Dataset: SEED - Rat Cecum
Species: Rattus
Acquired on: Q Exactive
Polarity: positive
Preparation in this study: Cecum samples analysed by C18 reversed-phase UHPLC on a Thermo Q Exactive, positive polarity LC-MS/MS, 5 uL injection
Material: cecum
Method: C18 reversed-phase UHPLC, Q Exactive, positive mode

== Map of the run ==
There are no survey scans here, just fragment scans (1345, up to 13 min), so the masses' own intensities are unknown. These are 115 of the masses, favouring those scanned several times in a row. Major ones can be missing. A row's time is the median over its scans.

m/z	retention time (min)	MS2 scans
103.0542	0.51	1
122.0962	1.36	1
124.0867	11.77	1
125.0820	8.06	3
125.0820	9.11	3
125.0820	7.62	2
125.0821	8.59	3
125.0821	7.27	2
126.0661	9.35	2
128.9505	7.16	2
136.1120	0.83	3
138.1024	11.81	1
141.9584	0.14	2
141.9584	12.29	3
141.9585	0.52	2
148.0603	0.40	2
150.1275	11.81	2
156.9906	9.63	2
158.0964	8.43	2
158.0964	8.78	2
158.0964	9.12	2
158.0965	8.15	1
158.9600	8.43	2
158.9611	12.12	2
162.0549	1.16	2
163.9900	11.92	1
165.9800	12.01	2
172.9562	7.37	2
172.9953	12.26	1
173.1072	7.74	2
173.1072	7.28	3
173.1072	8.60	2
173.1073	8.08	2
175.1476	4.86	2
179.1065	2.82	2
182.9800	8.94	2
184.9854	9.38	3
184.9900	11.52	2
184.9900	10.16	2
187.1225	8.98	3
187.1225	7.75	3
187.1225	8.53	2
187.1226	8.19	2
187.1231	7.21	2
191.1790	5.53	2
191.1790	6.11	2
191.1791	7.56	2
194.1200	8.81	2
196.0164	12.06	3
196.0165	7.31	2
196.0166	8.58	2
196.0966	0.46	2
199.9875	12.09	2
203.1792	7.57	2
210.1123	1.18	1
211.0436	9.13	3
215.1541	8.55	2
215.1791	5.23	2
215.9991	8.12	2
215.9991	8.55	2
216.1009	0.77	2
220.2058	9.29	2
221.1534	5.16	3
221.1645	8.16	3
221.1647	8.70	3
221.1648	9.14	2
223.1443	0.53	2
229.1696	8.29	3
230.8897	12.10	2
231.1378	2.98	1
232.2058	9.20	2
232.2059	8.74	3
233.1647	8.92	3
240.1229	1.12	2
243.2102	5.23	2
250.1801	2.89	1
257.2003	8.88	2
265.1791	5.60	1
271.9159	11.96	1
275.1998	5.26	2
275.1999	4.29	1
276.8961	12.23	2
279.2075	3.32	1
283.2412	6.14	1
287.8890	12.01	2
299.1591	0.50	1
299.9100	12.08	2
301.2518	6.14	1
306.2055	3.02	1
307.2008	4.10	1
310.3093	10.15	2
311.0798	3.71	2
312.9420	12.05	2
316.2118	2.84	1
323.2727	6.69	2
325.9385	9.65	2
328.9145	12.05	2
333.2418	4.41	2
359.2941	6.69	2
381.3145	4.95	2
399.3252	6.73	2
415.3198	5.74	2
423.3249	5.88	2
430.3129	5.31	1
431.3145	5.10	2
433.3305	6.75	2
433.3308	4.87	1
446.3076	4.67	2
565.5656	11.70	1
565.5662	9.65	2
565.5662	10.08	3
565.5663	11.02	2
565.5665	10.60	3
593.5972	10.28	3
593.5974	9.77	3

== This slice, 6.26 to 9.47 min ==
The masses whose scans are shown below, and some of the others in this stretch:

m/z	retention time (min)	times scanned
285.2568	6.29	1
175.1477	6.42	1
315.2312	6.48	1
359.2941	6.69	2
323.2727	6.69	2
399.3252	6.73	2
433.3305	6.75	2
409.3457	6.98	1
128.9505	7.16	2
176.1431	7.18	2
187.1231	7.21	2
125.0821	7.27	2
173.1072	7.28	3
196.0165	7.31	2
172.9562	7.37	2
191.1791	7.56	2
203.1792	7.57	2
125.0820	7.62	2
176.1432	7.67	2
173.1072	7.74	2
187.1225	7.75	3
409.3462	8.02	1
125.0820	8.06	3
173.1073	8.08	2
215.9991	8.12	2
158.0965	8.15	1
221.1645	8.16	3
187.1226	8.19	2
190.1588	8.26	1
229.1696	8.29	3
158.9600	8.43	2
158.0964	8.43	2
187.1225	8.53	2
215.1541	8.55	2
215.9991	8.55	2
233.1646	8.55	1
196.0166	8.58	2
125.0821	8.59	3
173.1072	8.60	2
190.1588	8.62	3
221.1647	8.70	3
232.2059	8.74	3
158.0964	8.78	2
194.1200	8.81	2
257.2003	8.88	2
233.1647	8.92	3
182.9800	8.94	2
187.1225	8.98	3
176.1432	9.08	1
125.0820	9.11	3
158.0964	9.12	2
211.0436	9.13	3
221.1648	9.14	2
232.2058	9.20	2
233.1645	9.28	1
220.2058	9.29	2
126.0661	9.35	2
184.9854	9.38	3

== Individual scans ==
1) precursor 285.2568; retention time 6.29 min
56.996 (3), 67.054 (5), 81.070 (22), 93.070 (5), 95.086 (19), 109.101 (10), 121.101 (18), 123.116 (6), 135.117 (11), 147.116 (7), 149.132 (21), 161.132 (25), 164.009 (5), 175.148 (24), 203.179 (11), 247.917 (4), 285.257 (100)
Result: Composition C21H33+; not identified further.
Assigned peaks:
  67.054 C5H7+
  81.070 C6H9+
  93.070 C7H9+
  95.086 C7H11+
  109.101 C8H13+
  121.101 C9H13+
  123.116 C9H15+
  135.117 C10H15+
  147.116 C11H15+
  149.132 C11H17+
  161.132 C12H17+
  175.148 C13H19+
  203.179 C15H23+
  285.257 precursor
Candidates, with the chance of each:
  pregnanediol, CC(O)C1CCC2C3CCC4CC(O)CCC4(C)C3CCC12C as [M+H-2H2O]+, p=0.45
  5alpha-pregnene-3beta-ol, C=CC1CCC2C3CCC4CC(O)CCC4(C)C3CCC12C as [M+H-H2O]+, p=0.04
  none of these, p=0.51

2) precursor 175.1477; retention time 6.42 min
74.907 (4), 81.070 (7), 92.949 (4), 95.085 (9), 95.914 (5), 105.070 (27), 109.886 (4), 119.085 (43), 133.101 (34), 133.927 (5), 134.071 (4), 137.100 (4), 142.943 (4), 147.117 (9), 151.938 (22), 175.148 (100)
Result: Composition C13H19+; not identified further.
Assigned peaks:
  81.070 C6H9+
  95.085 C7H11+
  105.070 C8H9+
  119.085 C9H11+
  133.101 C10H13+
  147.117 C11H15+
  175.148 precursor

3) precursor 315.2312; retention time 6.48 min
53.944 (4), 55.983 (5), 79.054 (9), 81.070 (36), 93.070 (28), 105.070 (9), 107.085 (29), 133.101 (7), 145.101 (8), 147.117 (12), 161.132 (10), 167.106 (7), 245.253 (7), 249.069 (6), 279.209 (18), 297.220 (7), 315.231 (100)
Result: Composition C21H31O2+; not identified further.
Assigned peaks:
  79.054 C6H7+
  81.070 C6H9+
  93.070 C7H9+
  105.070 C8H9+
  107.085 C8H11+
  133.101 C10H13+
  145.101 C11H13+
  147.117 C11H15+
  161.132 C12H17+
  167.106 C10H15O2+
  297.220 C21H29O+
  315.231 precursor

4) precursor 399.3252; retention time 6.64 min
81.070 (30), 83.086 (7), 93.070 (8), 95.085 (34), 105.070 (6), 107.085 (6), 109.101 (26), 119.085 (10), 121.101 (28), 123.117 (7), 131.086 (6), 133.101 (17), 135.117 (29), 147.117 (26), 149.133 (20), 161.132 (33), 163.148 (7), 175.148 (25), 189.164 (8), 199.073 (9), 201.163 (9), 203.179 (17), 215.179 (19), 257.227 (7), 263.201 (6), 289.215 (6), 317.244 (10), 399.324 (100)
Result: C27H43O2+; most likely C27H46O4 as [M+H-2H2O]+. No structure assigned. Likely class: Steroids and steroid derivatives.
Assigned peaks:
  81.070 C6H9+
  83.086 C6H11+
  93.070 C7H9+
  95.085 C7H11+
  105.070 C8H9+
  107.085 C8H11+
  109.101 C8H13+
  119.085 C9H11+
  121.101 C9H13+
  123.117 C9H15+
  131.086 C10H11+
  133.101 C10H13+
  135.117 C10H15+
  147.117 C11H15+
  149.133 C11H17+
  161.132 C12H17+
  163.148 C12H19+
  175.148 C13H19+
  189.164 C14H21+
  201.163 C15H21+
  203.179 C15H23+
  215.179 C16H23+
  257.227 C19H29+
  263.201 C17H27O2+
  289.215 C19H29O2+
  399.324 precursor
Candidates, with the chance of each:
  3beta,7beta-Dihydroxy-5beta-cholestan-26-oic acid, CC(CCCC(C)C1CCC2C3C(O)CC4CC(O)CCC4(C)C3CCC12C)C(=O)O as [M+H-2H2O]+, p=0.21
  3-hydroxy-5-cholestenoic acid, CC(CCCC(C)C1CCC2C3CC=C4CC(O)CCC4(C)C3CCC12C)C(=O)O as [M+H-H2O]+, p=0.20
  none of these, p=0.59

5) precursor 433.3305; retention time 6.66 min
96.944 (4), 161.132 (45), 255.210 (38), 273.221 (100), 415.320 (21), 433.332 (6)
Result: Composition C27H45O4+; not identified further.
Assigned peaks:
  161.132 C12H17+
  255.210 C19H27+
  273.221 C19H29O+
  415.320 C27H43O3+
  433.332 precursor

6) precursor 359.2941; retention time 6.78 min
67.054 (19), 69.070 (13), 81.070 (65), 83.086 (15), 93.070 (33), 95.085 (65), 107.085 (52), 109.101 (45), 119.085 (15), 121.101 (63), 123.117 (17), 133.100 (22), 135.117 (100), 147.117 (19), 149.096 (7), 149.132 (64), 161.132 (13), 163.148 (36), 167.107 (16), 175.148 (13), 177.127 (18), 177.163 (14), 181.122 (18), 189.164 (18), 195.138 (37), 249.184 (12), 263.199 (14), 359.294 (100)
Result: C24H40O3, seen as [M+H-H2O]+. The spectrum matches Lithocholic acid, CC(CCC(=O)O)C1CCC2C3CCC4CC(O)CCC4(C)C3CCC12C (MSI level 2).
Assigned peaks:
  67.054 C5H7+
  69.070 C5H9+
  81.070 C6H9+
  83.086 C6H11+
  93.070 C7H9+
  95.085 C7H11+
  107.085 C8H11+
  109.101 C8H13+
  119.085 C9H11+
  121.101 C9H13+
  123.117 C9H15+
  133.100 C10H13+
  135.117 C10H15+
  147.117 C11H15+
  149.096 C10H13O+
  149.132 C11H17+
  161.132 C12H17+
  163.148 C12H19+
  167.107 C10H15O2+
  175.148 C13H19+
  177.127 C12H17O+
  177.163 C13H21+
  181.122 C11H17O2+
  189.164 C14H21+
  195.138 C12H19O2+
  249.184 C16H25O2+
  263.199 C17H27O2+
  359.294 precursor

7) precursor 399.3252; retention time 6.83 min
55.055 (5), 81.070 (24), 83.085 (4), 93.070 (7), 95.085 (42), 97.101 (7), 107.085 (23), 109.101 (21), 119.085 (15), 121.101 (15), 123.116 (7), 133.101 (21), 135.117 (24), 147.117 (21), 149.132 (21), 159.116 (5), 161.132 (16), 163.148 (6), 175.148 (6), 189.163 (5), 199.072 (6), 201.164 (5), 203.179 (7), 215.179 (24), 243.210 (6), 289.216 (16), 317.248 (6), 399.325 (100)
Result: C27H43O2+; most likely C27H46O4 as [M+H-2H2O]+. No structure assigned.
Assigned peaks:
  55.055 C4H7+
  81.070 C6H9+
  83.085 C6H11+
  93.070 C7H9+
  95.085 C7H11+
  97.101 C7H13+
  107.085 C8H11+
  109.101 C8H13+
  119.085 C9H11+
  121.101 C9H13+
  123.116 C9H15+
  133.101 C10H13+
  135.117 C10H15+
  147.117 C11H15+
  149.132 C11H17+
  159.116 C12H15+
  161.132 C12H17+
  163.148 C12H19+
  175.148 C13H19+
  189.163 C14H21+
  201.164 C15H21+
  203.179 C15H23+
  215.179 C16H23+
  243.210 C18H27+
  289.216 C19H29O2+
  317.248 C21H33O2+
  399.325 precursor
Candidates, with the chance of each:
  3beta,7beta-Dihydroxy-5beta-cholestan-26-oic acid, CC(CCCC(C)C1CCC2C3C(O)CC4CC(O)CCC4(C)C3CCC12C)C(=O)O as [M+H-2H2O]+, p=0.20
  3-hydroxy-5-cholestenoic acid, CC(CCCC(C)C1CCC2C3CC=C4CC(O)CCC4(C)C3CCC12C)C(=O)O as [M+H-H2O]+, p=0.20
  none of these, p=0.60

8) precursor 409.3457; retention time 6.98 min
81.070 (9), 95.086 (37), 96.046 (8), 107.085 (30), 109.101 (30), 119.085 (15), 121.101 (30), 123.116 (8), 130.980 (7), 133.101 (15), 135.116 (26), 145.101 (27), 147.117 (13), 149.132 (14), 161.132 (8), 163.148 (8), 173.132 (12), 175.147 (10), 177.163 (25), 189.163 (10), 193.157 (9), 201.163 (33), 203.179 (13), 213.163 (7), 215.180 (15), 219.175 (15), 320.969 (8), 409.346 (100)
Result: Composition C29H45O+; not identified further.
Assigned peaks:
  81.070 C6H9+
  95.086 C7H11+
  107.085 C8H11+
  109.101 C8H13+
  119.085 C9H11+
  121.101 C9H13+
  123.116 C9H15+
  133.101 C10H13+
  135.116 C10H15+
  145.101 C11H13+
  147.117 C11H15+
  149.132 C11H17+
  161.132 C12H17+
  163.148 C12H19+
  173.132 C13H17+
  175.147 C13H19+
  177.163 C13H21+
  189.163 C14H21+
  193.157 C13H21O+
  201.163 C15H21+
  203.179 C15H23+
  213.163 C16H21+
  215.180 C16H23+
  219.175 C15H23O+
  409.346 precursor

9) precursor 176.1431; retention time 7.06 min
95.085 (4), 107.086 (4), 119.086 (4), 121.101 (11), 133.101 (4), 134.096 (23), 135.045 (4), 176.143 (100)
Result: Composition C12H18N+; not identified further.
Assigned peaks:
  95.085 C7H11+
  107.086 C8H11+
  119.086 C9H11+
  121.101 C9H13+
  133.101 C10H13+
  134.096 C9H12N+
  176.143 precursor

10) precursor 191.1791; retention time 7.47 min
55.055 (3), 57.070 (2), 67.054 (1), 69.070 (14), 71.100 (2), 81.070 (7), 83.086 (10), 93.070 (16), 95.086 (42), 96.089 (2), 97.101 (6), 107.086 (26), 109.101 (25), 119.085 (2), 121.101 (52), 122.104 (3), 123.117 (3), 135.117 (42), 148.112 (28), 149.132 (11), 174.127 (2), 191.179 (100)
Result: Composition C14H23+; not identified further.
Assigned peaks:
  55.055 C4H7+
  69.070 C5H9+
  81.070 C6H9+
  83.086 C6H11+
  93.070 C7H9+
  95.086 C7H11+
  97.101 C7H13+
  107.086 C8H11+
  109.101 C8H13+
  121.101 C9H13+
  123.117 C9H15+
  135.117 C10H15+
  149.132 C11H17+
  191.179 precursor

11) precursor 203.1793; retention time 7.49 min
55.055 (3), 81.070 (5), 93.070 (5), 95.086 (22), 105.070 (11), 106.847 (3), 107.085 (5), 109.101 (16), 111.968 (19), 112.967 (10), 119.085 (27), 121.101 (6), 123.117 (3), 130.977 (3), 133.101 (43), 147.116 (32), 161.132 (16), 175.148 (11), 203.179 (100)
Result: Composition C15H23+; not identified further.
Assigned peaks:
  55.055 C4H7+
  81.070 C6H9+
  93.070 C7H9+
  95.086 C7H11+
  105.070 C8H9+
  107.085 C8H11+
  109.101 C8H13+
  119.085 C9H11+
  121.101 C9H13+
  123.117 C9H15+
  133.101 C10H13+
  147.116 C11H15+
  161.132 C12H17+
  175.148 C13H19+
  203.179 precursor

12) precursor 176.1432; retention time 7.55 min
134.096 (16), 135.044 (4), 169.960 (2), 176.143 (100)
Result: Composition C12H18N+; not identified further.
Assigned peaks:
  134.096 C9H12N+
  176.143 precursor

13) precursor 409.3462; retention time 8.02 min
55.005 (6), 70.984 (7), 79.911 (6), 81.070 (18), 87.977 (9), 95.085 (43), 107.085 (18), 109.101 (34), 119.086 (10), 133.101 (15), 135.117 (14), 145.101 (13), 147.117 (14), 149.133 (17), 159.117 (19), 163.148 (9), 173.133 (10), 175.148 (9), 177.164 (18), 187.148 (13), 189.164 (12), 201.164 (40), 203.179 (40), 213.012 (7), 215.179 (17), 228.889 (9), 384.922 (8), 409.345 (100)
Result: Composition C29H45O+; not identified further.
Assigned peaks:
  81.070 C6H9+
  95.085 C7H11+
  107.085 C8H11+
  109.101 C8H13+
  119.086 C9H11+
  133.101 C10H13+
  135.117 C10H15+
  145.101 C11H13+
  147.117 C11H15+
  149.133 C11H17+
  159.117 C12H15+
  163.148 C12H19+
  173.133 C13H17+
  175.148 C13H19+
  177.164 C13H21+
  187.148 C14H19+
  189.164 C14H21+
  201.164 C15H21+
  203.179 C15H23+
  215.179 C16H23+
  409.345 precursor

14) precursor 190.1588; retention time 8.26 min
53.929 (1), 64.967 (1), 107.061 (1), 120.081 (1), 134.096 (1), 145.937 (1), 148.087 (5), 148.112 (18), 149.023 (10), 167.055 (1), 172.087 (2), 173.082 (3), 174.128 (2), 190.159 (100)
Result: Composition C13H20N+; not identified further.
Assigned peaks:
  120.081 C8H10N+
  134.096 C9H12N+
  148.112 C10H14N+
  174.128 C12H16N+
  190.159 precursor
Candidates for C13H19N [M+H]+, with the chance of each:
  3,3-dimethyl-6-propan-2-yl-1,2-dihydroindole, CC(C)c1ccc2c(c1)NCC2(C)C, p=0.04
  2-methyl-8-propan-2-yl-1,2,3,4-tetrahydroquinoline, CC1CCc2cccc(C(C)C)c2N1, p=0.04
  3,3-dimethyl-7-propan-2-yl-1,2-dihydroindole, CC(C)c1cccc2c1NCC2(C)C, p=0.04
  none of these, p=0.88

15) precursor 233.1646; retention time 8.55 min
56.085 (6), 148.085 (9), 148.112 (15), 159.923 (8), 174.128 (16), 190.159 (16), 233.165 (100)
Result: Composition C14H21N2O+; not identified further.
Assigned peaks:
  148.112 C10H14N+
  174.128 C12H16N+
  190.159 C13H20N+
  233.165 precursor

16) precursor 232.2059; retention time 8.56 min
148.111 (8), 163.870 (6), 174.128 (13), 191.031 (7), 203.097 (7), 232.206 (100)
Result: Composition C16H26N+; not identified further.
Assigned peaks:
  148.111 C10H14N+
  174.128 C12H16N+
  232.206 precursor

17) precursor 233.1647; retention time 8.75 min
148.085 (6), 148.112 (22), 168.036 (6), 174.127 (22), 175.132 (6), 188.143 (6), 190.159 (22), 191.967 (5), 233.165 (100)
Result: Composition C14H21N2O+; not identified further.
Assigned peaks:
  148.112 C10H14N+
  174.127 C12H16N+
  188.143 C13H18N+
  190.159 C13H20N+
  233.165 precursor

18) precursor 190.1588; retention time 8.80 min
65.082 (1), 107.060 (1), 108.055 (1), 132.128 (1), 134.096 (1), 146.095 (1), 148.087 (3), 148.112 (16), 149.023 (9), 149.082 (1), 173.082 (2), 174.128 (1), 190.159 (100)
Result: Composition C13H20N+; not identified further.
Assigned peaks:
  134.096 C9H12N+
  148.112 C10H14N+
  174.128 C12H16N+
  190.159 precursor

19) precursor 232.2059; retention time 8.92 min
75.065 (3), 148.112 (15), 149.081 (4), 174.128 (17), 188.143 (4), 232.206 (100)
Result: Composition C16H26N+; not identified further.
Assigned peaks:
  148.112 C10H14N+
  174.128 C12H16N+
  188.143 C13H18N+
  232.206 precursor

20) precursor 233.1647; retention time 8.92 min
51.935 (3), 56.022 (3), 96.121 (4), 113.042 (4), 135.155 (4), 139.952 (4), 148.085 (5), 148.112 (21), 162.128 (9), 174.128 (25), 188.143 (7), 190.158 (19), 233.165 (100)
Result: Composition C14H21N2O+; not identified further.
Assigned peaks:
  148.112 C10H14N+
  162.128 C11H16N+
  174.128 C12H16N+
  188.143 C13H18N+
  190.158 C13H20N+
  233.165 precursor

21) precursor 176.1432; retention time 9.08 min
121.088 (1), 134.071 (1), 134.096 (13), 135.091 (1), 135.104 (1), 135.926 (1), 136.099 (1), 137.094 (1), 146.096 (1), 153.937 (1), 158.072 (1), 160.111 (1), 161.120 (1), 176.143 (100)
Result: Composition C12H18N+; not identified further.
Assigned peaks:
  134.096 C9H12N+
  146.096 C10H12N+
  160.111 C11H14N+
  176.143 precursor

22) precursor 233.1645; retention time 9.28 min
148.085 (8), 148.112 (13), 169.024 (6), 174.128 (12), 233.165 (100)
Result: Composition C14H21N2O+; not identified further.
Assigned peaks:
  148.112 C10H14N+
  174.128 C12H16N+
  233.165 precursor

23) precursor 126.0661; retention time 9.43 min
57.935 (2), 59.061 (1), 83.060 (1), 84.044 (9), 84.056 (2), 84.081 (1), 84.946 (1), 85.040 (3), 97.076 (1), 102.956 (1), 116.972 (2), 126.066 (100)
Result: C5H8N3O+; most likely C5H7N3O as [M+H]+. No structure assigned.
Assigned peaks:
  59.061 C2H7N2+
  83.060 C4H7N2+
  84.044 C4H6NO+
  84.056 C3H6N3+
  85.040 C3H5N2O+
  126.066 precursor
Candidates for C5H7N3O [M+H]+, with the chance of each:
  2-amino-4-hydroxy-6-methylpyrimidine, Cc1cc(O)nc(N)n1, p=0.48
  none of these, p=0.52

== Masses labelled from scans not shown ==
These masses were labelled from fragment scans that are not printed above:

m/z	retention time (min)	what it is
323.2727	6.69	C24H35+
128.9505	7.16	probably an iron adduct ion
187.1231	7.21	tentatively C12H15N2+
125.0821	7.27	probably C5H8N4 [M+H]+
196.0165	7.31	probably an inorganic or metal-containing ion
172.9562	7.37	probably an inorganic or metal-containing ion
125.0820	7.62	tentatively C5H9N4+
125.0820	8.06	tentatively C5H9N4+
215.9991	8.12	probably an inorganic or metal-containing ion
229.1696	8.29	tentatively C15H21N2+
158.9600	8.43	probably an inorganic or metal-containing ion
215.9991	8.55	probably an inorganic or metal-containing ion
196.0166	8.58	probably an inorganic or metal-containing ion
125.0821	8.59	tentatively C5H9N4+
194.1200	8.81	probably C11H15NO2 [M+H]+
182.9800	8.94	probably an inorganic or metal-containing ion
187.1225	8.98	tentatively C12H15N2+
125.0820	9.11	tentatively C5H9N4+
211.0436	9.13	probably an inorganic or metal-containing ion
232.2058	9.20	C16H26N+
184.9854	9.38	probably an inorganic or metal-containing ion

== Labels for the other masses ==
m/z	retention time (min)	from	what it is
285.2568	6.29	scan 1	C21H33+
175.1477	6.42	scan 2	C13H19+
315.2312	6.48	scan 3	C21H31O2+
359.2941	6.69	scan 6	putatively Lithocholic acid, C24H40O3 [M+H-H2O]+
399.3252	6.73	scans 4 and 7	probably C27H46O4 [M+H-2H2O]+
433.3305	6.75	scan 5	C27H45O4+
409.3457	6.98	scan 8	C29H45O+
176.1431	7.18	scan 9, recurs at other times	C12H18N+ (perhaps background, or a peak's tail)
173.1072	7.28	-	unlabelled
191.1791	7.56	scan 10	C14H23+
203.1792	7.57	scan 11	C15H23+
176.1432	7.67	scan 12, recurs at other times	C12H18N+ (perhaps background, or a peak's tail)
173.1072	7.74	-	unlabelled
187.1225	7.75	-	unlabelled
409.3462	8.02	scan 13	C29H45O+
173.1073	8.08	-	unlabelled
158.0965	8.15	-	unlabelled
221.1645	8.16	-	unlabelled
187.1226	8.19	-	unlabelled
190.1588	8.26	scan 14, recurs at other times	C13H20N+ (perhaps background, or a peak's tail)
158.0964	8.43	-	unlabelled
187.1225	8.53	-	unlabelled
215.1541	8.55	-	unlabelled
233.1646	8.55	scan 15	C14H21N2O+
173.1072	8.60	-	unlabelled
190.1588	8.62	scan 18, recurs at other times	C13H20N+ (perhaps background, or a peak's tail)
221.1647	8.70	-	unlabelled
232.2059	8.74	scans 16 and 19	C16H26N+
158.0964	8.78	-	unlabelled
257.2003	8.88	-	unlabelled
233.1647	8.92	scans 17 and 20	C14H21N2O+
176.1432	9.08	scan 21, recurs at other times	C12H18N+ (perhaps background, or a peak's tail)
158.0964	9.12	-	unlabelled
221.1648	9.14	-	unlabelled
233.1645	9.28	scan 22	C14H21N2O+
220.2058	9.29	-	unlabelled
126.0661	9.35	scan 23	probably C5H7N3O [M+H]+